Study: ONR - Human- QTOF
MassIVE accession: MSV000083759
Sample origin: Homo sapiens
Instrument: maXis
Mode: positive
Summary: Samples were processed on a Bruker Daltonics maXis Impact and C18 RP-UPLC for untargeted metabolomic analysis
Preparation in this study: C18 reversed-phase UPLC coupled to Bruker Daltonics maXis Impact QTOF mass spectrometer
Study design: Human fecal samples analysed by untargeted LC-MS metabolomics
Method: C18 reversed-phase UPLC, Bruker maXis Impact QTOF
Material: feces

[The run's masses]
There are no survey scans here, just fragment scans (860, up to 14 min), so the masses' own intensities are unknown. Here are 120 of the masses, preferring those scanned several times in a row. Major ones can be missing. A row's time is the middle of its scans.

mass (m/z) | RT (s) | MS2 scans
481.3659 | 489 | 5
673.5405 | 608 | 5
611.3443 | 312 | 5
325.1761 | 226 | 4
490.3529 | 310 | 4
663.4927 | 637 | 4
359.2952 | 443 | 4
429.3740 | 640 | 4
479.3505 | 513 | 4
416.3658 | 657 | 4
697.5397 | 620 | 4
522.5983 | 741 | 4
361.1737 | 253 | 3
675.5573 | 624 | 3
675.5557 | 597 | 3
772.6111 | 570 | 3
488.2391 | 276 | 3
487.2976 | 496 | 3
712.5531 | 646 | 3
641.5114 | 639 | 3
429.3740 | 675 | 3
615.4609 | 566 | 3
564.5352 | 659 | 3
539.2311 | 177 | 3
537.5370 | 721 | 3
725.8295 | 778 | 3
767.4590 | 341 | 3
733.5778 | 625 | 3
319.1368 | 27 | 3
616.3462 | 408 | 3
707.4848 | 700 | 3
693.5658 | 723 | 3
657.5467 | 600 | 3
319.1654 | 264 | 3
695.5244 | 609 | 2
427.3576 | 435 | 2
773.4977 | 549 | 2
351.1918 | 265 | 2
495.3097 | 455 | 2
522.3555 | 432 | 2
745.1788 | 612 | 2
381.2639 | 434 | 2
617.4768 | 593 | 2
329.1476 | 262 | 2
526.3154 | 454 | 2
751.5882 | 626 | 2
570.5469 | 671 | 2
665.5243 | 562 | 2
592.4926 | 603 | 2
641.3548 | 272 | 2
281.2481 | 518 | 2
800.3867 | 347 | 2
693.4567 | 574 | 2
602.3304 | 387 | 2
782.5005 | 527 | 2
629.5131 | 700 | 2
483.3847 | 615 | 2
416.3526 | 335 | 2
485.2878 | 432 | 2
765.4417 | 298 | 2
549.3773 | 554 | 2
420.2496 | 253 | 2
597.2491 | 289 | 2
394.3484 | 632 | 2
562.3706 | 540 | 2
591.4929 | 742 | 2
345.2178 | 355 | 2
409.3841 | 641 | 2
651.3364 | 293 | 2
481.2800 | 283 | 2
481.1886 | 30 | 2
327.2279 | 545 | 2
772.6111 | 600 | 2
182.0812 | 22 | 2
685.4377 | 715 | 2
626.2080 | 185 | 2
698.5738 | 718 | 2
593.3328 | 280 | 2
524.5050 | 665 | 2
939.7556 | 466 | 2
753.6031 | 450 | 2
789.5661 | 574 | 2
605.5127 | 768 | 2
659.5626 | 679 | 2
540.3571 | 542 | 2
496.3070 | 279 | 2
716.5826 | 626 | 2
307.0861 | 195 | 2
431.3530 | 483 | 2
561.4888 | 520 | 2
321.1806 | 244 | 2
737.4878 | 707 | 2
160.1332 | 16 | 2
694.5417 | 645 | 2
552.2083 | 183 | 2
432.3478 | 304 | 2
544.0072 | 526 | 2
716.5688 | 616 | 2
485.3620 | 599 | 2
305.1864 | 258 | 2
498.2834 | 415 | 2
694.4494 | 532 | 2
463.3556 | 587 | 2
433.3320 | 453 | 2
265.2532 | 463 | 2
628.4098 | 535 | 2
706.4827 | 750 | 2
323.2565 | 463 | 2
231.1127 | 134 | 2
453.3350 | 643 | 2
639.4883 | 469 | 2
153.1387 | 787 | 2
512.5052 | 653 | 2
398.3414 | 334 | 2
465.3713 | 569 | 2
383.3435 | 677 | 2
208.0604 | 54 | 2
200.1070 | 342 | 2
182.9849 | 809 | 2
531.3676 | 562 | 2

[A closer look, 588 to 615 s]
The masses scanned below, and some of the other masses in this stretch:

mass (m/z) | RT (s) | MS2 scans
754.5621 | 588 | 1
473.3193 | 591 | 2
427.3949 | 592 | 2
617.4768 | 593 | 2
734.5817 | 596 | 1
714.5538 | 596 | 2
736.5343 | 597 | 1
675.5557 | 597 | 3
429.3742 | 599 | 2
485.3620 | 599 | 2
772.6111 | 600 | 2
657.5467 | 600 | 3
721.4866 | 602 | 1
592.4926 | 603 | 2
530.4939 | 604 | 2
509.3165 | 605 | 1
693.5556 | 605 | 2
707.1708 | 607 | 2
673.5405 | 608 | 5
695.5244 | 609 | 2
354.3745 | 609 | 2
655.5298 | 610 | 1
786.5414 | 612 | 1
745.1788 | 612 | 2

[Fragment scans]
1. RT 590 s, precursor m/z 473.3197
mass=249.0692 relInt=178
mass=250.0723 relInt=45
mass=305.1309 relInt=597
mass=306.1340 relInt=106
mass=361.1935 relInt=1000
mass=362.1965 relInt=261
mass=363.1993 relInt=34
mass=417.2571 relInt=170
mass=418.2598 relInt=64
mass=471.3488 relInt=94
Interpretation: C29H46O3P+; most likely C29H45O3P as [M+H]+. No structure assigned. Likely class: Benzene and substituted derivatives.
Candidates for C29H45O3P [M+H]+, with the chance of each: CC(C)(C)c1ccc(OP(C)(=O)Oc2ccc(C(C)(C)C)cc2C(C)(C)C)c(C(C)(C)C)c1 25%; bis(2,4-ditert-butylphenyl) methyl phosphite, COP(Oc1ccc(C(C)(C)C)cc1C(C)(C)C)Oc1ccc(C(C)(C)C)cc1C(C)(C)C 14%; Cc1cc(C(C)(C)C)c(OP(O)Oc2ccc(C(C)(C)C)cc2C(C)(C)C)c(C(C)(C)C)c1 11%; not listed 50%
Assigned peaks: 417.2571: C25H38O3P+ (loss of C4H8); 361.1935: C21H30O3P+; 305.1309: C17H22O3P+

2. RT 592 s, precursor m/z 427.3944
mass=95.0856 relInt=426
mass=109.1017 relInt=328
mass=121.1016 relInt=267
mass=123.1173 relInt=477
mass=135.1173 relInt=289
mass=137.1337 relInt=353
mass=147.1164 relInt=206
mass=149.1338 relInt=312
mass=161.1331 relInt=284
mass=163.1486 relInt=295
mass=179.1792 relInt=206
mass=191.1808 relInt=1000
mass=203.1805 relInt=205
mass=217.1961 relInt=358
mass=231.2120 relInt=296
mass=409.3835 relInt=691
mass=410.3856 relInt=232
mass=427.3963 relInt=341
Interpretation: C30H51O+; most likely C30H50O as [M+H]+. No structure assigned.
Assigned peaks: 427.3963: precursor; 409.3835: C30H49+ (loss of H2O); 231.2120: C17H27+; 217.1961: C16H25+; 203.1805: C15H23+; 179.1792: C13H23+; 163.1486: C12H19+; 161.1331: C12H17+; 147.1164: C11H15+; 135.1173: C10H15+; 123.1173: C9H15+; 121.1016: C9H13+; 109.1017: C8H13+; 95.0856: C7H11+

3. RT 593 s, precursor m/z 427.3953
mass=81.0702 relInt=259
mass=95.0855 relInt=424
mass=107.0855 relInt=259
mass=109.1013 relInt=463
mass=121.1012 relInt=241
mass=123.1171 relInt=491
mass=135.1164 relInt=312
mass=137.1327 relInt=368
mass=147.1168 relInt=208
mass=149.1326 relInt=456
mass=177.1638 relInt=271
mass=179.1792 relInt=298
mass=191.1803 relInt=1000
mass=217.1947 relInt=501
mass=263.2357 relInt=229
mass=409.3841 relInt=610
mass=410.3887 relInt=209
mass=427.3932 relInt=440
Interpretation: C30H51O+; most likely C30H50O as [M+H]+. No structure assigned.
Assigned peaks: 427.3932: precursor; 409.3841: C30H49+ (loss of H2O); 217.1947: C16H25+; 191.1803: C14H23+; 179.1792: C13H23+; 177.1638: C13H21+; 149.1326: C11H17+; 147.1168: C11H15+; 137.1327: C10H17+; 135.1164: C10H15+; 123.1171: C9H15+; 121.1012: C9H13+; 109.1013: C8H13+; 107.0855: C8H11+; 95.0855: C7H11+; 81.0702: C6H9+

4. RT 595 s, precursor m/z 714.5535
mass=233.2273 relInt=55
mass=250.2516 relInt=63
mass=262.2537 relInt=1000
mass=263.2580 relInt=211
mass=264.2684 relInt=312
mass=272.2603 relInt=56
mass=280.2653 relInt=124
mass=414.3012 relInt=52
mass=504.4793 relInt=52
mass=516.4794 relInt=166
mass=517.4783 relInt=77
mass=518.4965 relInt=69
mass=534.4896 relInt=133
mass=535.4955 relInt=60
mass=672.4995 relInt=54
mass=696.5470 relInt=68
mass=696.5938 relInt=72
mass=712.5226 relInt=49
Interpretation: Tentatively the lipid HexCer 34:2;O3 (C40H75NO9, [M+H]+).
Assigned peaks: 534.4896: C34H64NO3+; 517.4783: C38H61+; 516.4794: C34H62NO2+; 504.4793: C33H62NO2+; 264.2684: C18H34N+; 262.2537: C18H32N+; 233.2273: C17H29+

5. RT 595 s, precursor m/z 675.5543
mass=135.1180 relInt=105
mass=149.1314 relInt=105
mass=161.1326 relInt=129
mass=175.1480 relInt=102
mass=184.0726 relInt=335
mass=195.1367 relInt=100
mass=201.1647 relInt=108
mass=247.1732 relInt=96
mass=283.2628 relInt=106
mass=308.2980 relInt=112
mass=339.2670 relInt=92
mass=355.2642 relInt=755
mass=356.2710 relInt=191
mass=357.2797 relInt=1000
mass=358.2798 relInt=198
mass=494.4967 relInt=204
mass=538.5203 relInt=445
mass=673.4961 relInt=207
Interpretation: Low-mass fragments fit 161.1326 C12H17+. No formula scored well. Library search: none.

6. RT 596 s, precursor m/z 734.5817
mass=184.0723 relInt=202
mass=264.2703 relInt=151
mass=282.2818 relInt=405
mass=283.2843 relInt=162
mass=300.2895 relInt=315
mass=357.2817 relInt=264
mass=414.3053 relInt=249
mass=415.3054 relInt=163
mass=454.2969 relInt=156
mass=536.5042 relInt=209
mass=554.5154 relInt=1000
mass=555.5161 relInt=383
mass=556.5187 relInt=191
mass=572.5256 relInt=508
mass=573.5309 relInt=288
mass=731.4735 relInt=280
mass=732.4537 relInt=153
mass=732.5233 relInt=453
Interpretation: C40H80NO10+; most likely C40H79NO10 as [M+H]+. No structure assigned. Likely class: Sphingolipids.
Assigned peaks: 572.5256: C34H70NO5+; 554.5154: C34H68NO4+; 536.5042: C34H66NO3+; 415.3054: C23H43O6+; 300.2895: C18H38NO2+

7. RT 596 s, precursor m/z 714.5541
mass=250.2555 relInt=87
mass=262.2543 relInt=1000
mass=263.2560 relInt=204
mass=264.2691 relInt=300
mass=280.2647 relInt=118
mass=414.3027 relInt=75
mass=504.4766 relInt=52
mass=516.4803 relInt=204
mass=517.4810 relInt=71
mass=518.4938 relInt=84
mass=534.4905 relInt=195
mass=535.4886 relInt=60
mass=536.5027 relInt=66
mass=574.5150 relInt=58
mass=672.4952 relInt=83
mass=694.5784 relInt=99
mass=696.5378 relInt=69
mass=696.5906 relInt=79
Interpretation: Tentatively the lipid HexCer 34:2;O3 (C40H75NO9, [M+H]+).
Assigned peaks: 536.5027: C34H66NO3+; 535.4886: C38H63O+; 534.4905: C34H64NO3+; 518.4938: C34H64NO2+; 516.4803: C34H62NO2+; 504.4766: C33H62NO2+; 280.2647: C18H34NO+; 264.2691: C18H34N+; 262.2543: C18H32N+

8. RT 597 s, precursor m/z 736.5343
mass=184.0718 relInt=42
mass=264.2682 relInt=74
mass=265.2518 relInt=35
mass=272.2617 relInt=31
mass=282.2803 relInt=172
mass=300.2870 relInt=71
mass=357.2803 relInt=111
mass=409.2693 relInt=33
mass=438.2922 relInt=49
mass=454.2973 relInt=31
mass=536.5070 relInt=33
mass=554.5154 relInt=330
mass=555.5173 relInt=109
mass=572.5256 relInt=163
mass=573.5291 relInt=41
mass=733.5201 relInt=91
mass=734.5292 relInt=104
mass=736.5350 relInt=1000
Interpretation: Comes out with scan 4, and together they fit one molecule, C40H75NO9, as [M+H]+ there and [M+Na]+ here. Tentatively the lipid HexCer 34:2;O3 (C40H75NO9, [M+Na]+). Another ion of the same compound would help confirm this.
Assigned peaks: 736.5350: precursor; 572.5256: C34H70NO5+; 554.5154: C34H68NO4+; 536.5070: C34H66NO3+; 357.2803: C24H37O2+; 282.2803: C18H36NO+; 264.2682: C18H34N+

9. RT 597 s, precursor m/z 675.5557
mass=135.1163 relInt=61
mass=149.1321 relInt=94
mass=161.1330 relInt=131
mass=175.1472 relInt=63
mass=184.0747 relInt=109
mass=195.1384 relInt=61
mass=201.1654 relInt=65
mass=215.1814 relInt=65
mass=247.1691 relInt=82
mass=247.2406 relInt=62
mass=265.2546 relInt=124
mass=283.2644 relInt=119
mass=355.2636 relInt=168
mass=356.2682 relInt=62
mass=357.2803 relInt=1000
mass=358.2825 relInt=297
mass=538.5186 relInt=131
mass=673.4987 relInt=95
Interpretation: C42H75O6+; most likely C42H74O6 as [M+H]+. No structure assigned. Likely class: Steroids and steroid derivatives.
Candidates for C42H74O6 [M+H]+, with the chance of each: CCCCCCC(O)CCCCCCCCCCC(=O)OC1CCC2(C)C(CCC3C2CC(O)C2(C)C(C(C)CCC(=O)O)CCC32)C1 (in silico) 8%; CCCCCCC(O)CCCCCCCCCCC(=O)OC1CCC2(C)C(C1)CC(O)C1C2CCC2(C)C(C(C)CCC(=O)O)CCC12 (in silico) 6%; not listed 86%
Assigned peaks: 357.2803: C24H37O2+; 355.2636: C24H35O2+; 283.2644: C18H35O2+; 247.1691: C16H23O2+; 195.1384: C12H19O2+; 161.1330: C12H17+; 149.1321: C11H17+; 135.1163: C10H15+

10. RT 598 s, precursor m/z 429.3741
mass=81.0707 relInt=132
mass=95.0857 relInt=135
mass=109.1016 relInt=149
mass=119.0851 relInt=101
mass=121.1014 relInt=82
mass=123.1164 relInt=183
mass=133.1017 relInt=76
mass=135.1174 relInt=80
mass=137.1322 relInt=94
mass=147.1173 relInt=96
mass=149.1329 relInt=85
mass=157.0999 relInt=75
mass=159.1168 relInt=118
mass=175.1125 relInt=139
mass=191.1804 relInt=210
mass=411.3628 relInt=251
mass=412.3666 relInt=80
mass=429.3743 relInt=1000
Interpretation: C29H49O2+; most likely C29H48O2 as [M+H]+. No structure assigned.
Assigned peaks: 429.3743: precursor; 411.3628: C29H47O+ (loss of H2O); 191.1804: C14H23+; 175.1125: C12H15O+; 159.1168: C12H15+; 149.1329: C11H17+; 147.1173: C11H15+; 137.1322: C10H17+; 135.1174: C10H15+; 133.1017: C10H13+; 123.1164: C9H15+; 121.1014: C9H13+; 119.0851: C9H11+; 109.1016: C8H13+; 95.0857: C7H11+; 81.0707: C6H9+

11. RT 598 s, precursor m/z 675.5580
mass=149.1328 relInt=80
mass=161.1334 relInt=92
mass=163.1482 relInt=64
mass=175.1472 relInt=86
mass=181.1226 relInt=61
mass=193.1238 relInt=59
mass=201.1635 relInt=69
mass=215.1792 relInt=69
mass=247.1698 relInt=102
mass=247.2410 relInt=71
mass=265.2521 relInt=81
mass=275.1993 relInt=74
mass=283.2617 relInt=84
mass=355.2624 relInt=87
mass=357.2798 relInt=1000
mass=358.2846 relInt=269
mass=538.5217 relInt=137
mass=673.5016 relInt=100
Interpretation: C42H75O6+; most likely C42H74O6 as [M+H]+. No structure assigned. Likely class: Steroids and steroid derivatives.
Candidates for C42H74O6 [M+H]+, with the chance of each: CCCCCCC(O)CCCCCCCCCCC(=O)OC1CCC2(C)C(CCC3C2CC(O)C2(C)C(C(C)CCC(=O)O)CCC32)C1 (in silico) 8%; CCCCCCC(O)CCCCCCCCCCC(=O)OC1CCC2(C)C(C1)CC(O)C1C2CCC2(C)C(C(C)CCC(=O)O)CCC12 (in silico) 6%; not listed 86%
Assigned peaks: 357.2798: C24H37O2+; 355.2624: C24H35O2+; 265.2521: C18H33O+; 247.1698: C16H23O2+; 215.1792: C16H23+; 201.1635: C15H21+; 181.1226: C11H17O2+; 163.1482: C12H19+; 161.1334: C12H17+; 149.1328: C11H17+

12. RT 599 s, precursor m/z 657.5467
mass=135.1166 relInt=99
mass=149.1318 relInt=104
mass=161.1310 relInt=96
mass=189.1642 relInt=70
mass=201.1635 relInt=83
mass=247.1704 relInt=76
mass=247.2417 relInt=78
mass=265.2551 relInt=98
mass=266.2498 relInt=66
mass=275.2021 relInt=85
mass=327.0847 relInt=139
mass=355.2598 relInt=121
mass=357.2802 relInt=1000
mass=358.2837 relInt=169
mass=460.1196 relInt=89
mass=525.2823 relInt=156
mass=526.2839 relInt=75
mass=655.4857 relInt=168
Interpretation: Tentative composition C42H73O5+. Another ion of the same compound would help confirm this.
Assigned peaks: 357.2802: C24H37O2+; 275.2021: C18H27O2+; 247.2417: C18H31+; 247.1704: C16H23O2+; 201.1635: C15H21+; 189.1642: C14H21+; 149.1318: C11H17+; 135.1166: C10H15+

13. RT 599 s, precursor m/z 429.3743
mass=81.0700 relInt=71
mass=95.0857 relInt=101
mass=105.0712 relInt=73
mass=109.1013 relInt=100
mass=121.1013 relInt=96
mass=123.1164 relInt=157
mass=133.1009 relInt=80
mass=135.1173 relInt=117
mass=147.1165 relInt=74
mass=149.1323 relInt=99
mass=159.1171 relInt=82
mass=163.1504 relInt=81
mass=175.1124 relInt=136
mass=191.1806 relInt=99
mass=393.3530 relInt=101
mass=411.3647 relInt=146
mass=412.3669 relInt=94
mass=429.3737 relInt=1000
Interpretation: C29H49O2+; most likely C29H48O2 as [M+H]+. No structure assigned.
Candidates for C29H48O2 [M+H]+, with the chance of each: Stigmastane-3,6-dione, CCC(CCC(C)C1CCC2C3CC(=O)C4CC(=O)CCC4(C)C3CCC12C)C(C)C 23%; CCC(CCC(C)C1CCC2C3C(=O)C=C4CC(O)CCC4(C)C3CCC12C)C(C)C 13%; CCC(CCC(C)C1CCC2C3C(C=O)=C4CC(O)CCC4(C)C3CCC12C)C(C)C 10%; not listed 54%
Assigned peaks: 429.3737: precursor; 393.3530: C29H45+ (loss of 2 H2O); 191.1806: C14H23+; 175.1124: C12H15O+; 159.1171: C12H15+; 149.1323: C11H17+; 147.1165: C11H15+; 135.1173: C10H15+; 133.1009: C10H13+; 123.1164: C9H15+; 121.1013: C9H13+; 109.1013: C8H13+; 95.0857: C7H11+; 81.0700: C6H9+

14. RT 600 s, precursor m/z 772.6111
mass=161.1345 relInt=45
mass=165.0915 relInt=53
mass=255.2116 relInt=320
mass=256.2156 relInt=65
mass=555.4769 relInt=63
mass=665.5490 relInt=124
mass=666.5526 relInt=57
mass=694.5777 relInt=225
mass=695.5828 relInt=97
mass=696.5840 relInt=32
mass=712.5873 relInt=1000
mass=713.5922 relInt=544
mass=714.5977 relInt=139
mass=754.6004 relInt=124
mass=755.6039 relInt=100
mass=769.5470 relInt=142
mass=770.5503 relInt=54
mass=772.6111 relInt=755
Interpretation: Mass differences fit H2O to 754.6004, C2H4O2 to 712.5873. No formula scored well. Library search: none.

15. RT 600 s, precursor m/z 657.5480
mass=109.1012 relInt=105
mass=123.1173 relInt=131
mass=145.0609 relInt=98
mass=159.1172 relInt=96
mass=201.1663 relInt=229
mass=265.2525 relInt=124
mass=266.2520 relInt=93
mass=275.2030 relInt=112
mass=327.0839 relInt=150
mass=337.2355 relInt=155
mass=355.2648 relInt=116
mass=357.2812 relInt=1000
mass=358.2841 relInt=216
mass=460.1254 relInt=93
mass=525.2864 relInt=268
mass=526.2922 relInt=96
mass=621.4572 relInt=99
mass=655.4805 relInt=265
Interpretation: Tentative composition C42H73O5+. Another ion of the same compound would help confirm this.

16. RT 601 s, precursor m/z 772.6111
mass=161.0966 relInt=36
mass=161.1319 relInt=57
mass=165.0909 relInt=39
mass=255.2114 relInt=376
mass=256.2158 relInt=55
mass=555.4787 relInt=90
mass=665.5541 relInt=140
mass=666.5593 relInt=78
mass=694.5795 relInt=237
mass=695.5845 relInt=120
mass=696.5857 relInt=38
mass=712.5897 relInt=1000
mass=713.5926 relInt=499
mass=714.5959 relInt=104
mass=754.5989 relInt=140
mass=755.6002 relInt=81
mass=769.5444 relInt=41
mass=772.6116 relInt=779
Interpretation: Mass differences fit H2O to 754.5989, C2H4O2 to 712.5897. No formula scored well. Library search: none.

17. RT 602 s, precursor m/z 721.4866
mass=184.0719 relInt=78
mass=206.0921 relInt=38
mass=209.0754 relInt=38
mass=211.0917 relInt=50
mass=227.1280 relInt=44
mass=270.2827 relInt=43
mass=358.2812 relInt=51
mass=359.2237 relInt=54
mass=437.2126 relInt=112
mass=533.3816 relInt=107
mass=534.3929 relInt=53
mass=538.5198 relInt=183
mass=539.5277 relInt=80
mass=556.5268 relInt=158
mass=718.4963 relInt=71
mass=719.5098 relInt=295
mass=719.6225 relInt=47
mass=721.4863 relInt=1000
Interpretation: Tentative composition C39H70NaO10+. This scan alone may not settle the call.

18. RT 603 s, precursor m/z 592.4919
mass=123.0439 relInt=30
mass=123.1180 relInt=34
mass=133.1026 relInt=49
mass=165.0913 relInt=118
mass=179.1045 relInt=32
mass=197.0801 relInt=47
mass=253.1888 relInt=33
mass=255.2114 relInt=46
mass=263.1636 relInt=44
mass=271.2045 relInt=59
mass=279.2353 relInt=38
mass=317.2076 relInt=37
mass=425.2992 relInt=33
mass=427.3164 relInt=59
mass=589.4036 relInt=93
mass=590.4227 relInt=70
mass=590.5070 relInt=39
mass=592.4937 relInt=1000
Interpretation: No formula scored well. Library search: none.

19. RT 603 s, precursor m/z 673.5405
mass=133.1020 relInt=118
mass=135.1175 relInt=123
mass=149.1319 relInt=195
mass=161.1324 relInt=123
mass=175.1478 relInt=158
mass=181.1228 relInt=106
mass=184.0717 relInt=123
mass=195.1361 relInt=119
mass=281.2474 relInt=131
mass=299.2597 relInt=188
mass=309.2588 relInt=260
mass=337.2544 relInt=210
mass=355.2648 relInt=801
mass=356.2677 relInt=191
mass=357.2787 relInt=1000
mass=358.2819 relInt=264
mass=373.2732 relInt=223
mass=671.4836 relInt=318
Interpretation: Tentative composition C42H73O6+.
Candidates for C42H72O6 [M+H]+, with the chance of each: CCCCCCC(O)CC=CCCCCCCCC(=O)OC1CCC2(C)C(CCC3C2CC(O)C2(C)C(C(C)CCC(=O)O)CCC32)C1 (in silico) 7%; CCCCCCC(O)CC=CCCCCCCCC(=O)OC1CCC2(C)C(C1)CC(O)C1C2CCC2(C)C(C(C)CCC(=O)O)CCC12 (in silico) 4%; not listed 89%
Assigned peaks: 373.2732: C24H37O3+; 357.2787: C24H37O2+; 355.2648: C24H35O2+; 337.2544: C24H33O+; 309.2588: C23H33+; 299.2597: C18H35O3+; 281.2474: C18H33O2+; 181.1228: C11H17O2+; 175.1478: C13H19+; 161.1324: C12H17+; 149.1319: C11H17+; 135.1175: C10H15+; 133.1020: C10H13+

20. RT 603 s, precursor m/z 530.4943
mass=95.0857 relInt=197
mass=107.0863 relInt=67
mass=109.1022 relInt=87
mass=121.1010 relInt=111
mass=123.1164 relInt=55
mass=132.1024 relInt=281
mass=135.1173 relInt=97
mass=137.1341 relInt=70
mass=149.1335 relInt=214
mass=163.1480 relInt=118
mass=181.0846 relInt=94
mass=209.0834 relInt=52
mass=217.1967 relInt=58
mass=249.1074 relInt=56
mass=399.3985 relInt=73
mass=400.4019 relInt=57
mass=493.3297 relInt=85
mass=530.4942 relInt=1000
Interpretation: Composition C35H64NO2+; not identified further.
Assigned peaks: 530.4942: precursor; 399.3985: C29H51+; 163.1480: C12H19+; 149.1335: C11H17+; 135.1173: C10H15+; 132.1024: C6H14NO2+; 123.1164: C9H15+; 121.1010: C9H13+; 109.1022: C8H13+; 107.0863: C8H11+; 95.0857: C7H11+

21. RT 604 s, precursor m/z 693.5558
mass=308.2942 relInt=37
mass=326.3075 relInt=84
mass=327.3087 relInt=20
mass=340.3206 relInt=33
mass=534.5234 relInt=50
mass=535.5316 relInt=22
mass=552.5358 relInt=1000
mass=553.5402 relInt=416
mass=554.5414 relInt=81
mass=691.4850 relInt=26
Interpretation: Lipid PE-Cer 35:0;O3 (C37H77N2O7P, [M+H]+); chains and positions are not fixed.
Assigned peaks: 552.5358: C35H70NO3+; 534.5234: C35H68NO2+

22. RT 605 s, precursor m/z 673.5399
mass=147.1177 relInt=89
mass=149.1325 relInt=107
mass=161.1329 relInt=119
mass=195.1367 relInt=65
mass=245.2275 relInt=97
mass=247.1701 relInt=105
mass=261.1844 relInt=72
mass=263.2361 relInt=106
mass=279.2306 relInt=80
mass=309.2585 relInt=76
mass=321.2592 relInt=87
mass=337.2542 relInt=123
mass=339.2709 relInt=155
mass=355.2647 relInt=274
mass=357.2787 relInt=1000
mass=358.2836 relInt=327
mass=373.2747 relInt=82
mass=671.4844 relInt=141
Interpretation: Tentative composition C42H73O6+.
Candidates for C42H72O6 [M+H]+, with the chance of each: CCCCCCC(O)CC=CCCCCCCCC(=O)OC1CCC2(C)C(CCC3C2CC(O)C2(C)C(C(C)CCC(=O)O)CCC32)C1 (in silico) 7%; CCCCCCC(O)CC=CCCCCCCCC(=O)OC1CCC2(C)C(C1)CC(O)C1C2CCC2(C)C(C(C)CCC(=O)O)CCC12 (in silico) 4%; not listed 89%
Assigned peaks: 373.2747: C24H37O3+; 357.2787: C24H37O2+; 355.2647: C24H35O2+; 337.2542: C24H33O+; 321.2592: C24H33+; 309.2585: C23H33+; 263.2361: C18H31O+; 261.1844: C17H25O2+; 247.1701: C16H23O2+; 245.2275: C18H29+; 161.1329: C12H17+; 149.1325: C11H17+; 147.1177: C11H15+

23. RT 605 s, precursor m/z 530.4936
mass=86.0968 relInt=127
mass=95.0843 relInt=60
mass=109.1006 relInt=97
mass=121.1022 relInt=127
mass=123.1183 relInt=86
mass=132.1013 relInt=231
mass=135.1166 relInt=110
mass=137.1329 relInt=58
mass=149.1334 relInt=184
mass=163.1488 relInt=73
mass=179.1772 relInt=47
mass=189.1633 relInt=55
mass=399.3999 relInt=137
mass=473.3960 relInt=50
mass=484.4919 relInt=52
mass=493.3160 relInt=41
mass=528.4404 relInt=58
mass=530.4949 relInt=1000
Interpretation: Composition C35H64NO2+; not identified further.
Assigned peaks: 530.4949: precursor; 399.3999: C29H51+; 189.1633: C14H21+; 163.1488: C12H19+; 149.1334: C11H17+; 137.1329: C10H17+; 135.1166: C10H15+; 132.1013: C6H14NO2+; 121.1022: C9H13+; 109.1006: C8H13+; 86.0968: C5H12N+

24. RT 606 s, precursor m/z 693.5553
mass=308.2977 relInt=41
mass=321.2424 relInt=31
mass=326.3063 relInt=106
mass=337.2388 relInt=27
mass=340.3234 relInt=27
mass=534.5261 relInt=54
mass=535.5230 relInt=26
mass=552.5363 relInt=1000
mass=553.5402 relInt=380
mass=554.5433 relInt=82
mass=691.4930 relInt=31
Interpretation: Lipid PE-Cer 35:0;O3 (C37H77N2O7P, [M+H]+); chains and positions are not fixed.
Assigned peaks: 552.5363: C35H70NO3+; 534.5261: C35H68NO2+; 326.3063: C20H40NO2+

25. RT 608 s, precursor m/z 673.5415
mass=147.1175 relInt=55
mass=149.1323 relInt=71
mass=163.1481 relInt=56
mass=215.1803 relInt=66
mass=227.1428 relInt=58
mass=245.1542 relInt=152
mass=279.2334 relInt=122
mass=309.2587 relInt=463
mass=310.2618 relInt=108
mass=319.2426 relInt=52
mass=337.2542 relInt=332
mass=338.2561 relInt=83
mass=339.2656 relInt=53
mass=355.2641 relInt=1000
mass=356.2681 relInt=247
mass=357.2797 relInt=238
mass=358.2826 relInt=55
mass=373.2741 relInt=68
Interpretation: C42H73O6+; most likely C42H72O6 as [M+H]+. No structure assigned. Likely class: Steroids and steroid derivatives.
Candidates for C42H72O6 [M+H]+, with the chance of each: CCCCCCC(O)CCCCCCCCCCC(=O)OC1CCC2(C)C(CCC3C2CC(=O)C2(C)C(C(C)CCC(=O)O)CCC32)C1 (in silico) 9%; CCCCCCCCC=CCCCCCCCC(=O)OC1CCC2(C)C(C1)CC(O)C1C2CC(O)C2(C)C(C(C)CCC(=O)O)CCC12 7%; not listed 84%
Assigned peaks: 373.2741: C24H37O3+; 357.2797: C24H37O2+; 355.2641: C24H35O2+; 337.2542: C24H33O+; 319.2426: C24H31+; 309.2587: C23H33+; 279.2334: C18H31O2+; 245.1542: C16H21O2+; 227.1428: C16H19O+; 215.1803: C16H23+; 163.1481: C12H19+; 149.1323: C11H17+; 147.1175: C11H15+

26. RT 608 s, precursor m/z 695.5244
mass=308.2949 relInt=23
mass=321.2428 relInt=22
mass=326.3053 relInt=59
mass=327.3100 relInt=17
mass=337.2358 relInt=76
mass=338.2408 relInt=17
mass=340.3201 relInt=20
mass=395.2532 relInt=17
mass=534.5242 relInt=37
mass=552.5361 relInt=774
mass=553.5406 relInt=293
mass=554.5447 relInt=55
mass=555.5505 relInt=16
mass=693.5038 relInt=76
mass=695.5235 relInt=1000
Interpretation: Appears at about the same time as scan 25, and the two masses fit one molecule, C42H72O6, as [M+H]+ there and [M+Na]+ here. The ion is then C42H72NaO6+.

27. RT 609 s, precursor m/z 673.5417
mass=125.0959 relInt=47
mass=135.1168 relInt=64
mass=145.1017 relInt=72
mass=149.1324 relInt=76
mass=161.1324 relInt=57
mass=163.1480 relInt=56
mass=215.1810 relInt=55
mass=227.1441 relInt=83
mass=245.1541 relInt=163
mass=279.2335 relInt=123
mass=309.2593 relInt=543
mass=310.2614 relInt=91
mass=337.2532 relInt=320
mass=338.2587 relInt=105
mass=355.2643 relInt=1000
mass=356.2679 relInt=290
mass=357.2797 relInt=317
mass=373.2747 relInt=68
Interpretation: C42H73O6+; most likely C42H72O6 as [M+H]+. No structure assigned. Likely class: Steroids and steroid derivatives.
Candidates for C42H72O6 [M+H]+, with the chance of each: CCCCCCC(O)CCCCCCCCCCC(=O)OC1CCC2(C)C(CCC3C2CC(=O)C2(C)C(C(C)CCC(=O)O)CCC32)C1 (in silico) 9%; CCCCCCCCC=CCCCCCCCC(=O)OC1CCC2(C)C(C1)CC(O)C1C2CC(O)C2(C)C(C(C)CCC(=O)O)CCC12 7%; not listed 84%
Assigned peaks: 373.2747: C24H37O3+; 357.2797: C24H37O2+; 355.2643: C24H35O2+; 337.2532: C24H33O+; 309.2593: C23H33+; 279.2335: C18H31O2+; 245.1541: C16H21O2+; 227.1441: C16H19O+; 163.1480: C12H19+; 161.1324: C12H17+; 149.1324: C11H17+; 145.1017: C11H13+; 135.1168: C10H15+; 125.0959: C8H13O+

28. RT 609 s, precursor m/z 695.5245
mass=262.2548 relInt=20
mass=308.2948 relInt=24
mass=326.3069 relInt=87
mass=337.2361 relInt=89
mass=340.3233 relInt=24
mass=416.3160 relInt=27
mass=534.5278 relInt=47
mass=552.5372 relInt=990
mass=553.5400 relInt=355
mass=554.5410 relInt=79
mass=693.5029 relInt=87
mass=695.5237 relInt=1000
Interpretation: Elutes with scan 25, and the two masses fit one molecule, C42H72O6, as [M+H]+ there and [M+Na]+ here. The ion is then C42H72NaO6+.

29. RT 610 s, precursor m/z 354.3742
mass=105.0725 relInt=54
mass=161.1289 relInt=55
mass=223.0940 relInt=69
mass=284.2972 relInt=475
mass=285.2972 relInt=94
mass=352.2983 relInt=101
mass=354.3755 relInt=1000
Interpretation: Tentative composition C23H48NO+.

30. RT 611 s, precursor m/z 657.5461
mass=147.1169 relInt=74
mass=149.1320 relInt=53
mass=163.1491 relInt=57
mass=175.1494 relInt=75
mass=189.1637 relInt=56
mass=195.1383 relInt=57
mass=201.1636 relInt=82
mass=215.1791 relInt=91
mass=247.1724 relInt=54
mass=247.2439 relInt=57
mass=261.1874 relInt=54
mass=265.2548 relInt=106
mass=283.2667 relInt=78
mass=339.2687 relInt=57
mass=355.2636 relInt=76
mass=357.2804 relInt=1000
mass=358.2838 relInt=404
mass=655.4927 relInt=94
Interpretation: C42H73O5+; most likely C42H72O5 as [M+H]+. No structure assigned. Likely class: Steroids and steroid derivatives.
Assigned peaks: 357.2804: C24H37O2+; 355.2636: C24H35O2+; 339.2687: C24H35O+; 215.1791: C16H23+; 201.1636: C15H21+; 195.1383: C12H19O2+; 189.1637: C14H21+; 163.1491: C12H19+; 149.1320: C11H17+; 147.1169: C11H15+

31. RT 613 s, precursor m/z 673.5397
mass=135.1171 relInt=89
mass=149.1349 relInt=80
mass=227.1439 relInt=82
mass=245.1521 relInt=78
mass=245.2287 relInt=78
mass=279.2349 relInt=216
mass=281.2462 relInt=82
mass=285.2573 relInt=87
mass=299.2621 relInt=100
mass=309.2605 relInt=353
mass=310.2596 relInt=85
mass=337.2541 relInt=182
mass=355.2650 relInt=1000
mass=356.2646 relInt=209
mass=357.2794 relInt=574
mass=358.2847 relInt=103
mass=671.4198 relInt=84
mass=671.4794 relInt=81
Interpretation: [M+H]+ of C42H72O6; probably CCCCCCCCC=CCCCCCCCC(=O)OC1CCC2(C)C(C1)CC(O)C1C2CC(O)C2(C)C(C(C)CCC(=O)O)CCC12 or a near isomer. Likely class: Steroids and steroid derivatives. This scan alone may not settle the call.
Candidates for C42H72O6 [M+H]+, with the chance of each: CCCCCCCCC=CCCCCCCCC(=O)OC1CCC2(C)C(C1)CC(O)C1C2CC(O)C2(C)C(C(C)CCC(=O)O)CCC12 15%; not listed 85%
Assigned peaks: 357.2794: C24H37O2+; 355.2650: C24H35O2+; 337.2541: C24H33O+; 285.2573: C21H33+; 227.1439: C16H19O+; 135.1171: C10H15+

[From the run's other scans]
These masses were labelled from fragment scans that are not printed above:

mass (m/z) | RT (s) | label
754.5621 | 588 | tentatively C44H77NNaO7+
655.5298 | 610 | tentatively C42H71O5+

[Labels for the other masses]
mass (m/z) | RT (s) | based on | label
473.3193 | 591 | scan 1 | probably C29H45O3P [M+H]+
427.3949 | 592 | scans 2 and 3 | probably C30H50O [M+H]+
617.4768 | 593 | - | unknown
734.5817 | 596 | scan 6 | probably C40H79NO10 [M+H]+
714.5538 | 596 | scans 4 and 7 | tentatively HexCer 34:2;O3, C40H75NO9 [M+H]+
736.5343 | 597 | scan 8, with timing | probably [M+Na]+ of the molecule that gives 714.5538 (tentatively HexCer 34:2;O3)
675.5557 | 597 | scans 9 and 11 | probably C42H74O6 [M+H]+
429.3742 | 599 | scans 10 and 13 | probably C29H48O2 [M+H]+
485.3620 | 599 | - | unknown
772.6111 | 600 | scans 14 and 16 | unknown
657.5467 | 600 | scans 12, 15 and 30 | probably C42H72O5 [M+H]+
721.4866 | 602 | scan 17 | tentatively C39H70NaO10+
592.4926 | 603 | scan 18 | unknown
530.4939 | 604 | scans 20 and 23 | C35H64NO2+
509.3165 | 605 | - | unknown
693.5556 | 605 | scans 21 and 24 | PE-Cer 35:0;O3, C37H77N2O7P [M+H]+
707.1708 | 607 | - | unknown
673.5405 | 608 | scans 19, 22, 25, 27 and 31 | likely CCCCCCCCC=CCCCCCCCC(=O)OC1CCC2(C)C(C1)CC(O)C1C2CC(O)C2(C)C(C(C)CCC(=O)O)CCC12 or an isomer, C42H72O6 [M+H]+
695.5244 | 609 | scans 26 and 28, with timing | probably [M+Na]+ of the molecule that gives 673.5405 (C42H72O6)
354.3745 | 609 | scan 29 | tentatively C23H48NO+
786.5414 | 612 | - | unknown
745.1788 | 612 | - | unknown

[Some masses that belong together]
- At 596 s, 2 masses probably come from one molecule, tentatively HexCer 34:2;O3 (C40H75NO9): 714.5538 [M+H]+ and 736.5343 [M+Na]+.
- At 608 s, 2 masses probably come from one molecule, likely CCCCCCCCC=CCCCCCCCC(=O)OC1CCC2(C)C(C1)CC(O)C1C2CC(O)C2(C)C(C(C)CCC(=O)O)CCC12 or an isomer (C42H72O6): 673.5405 [M+H]+ and 695.5244 [M+Na]+.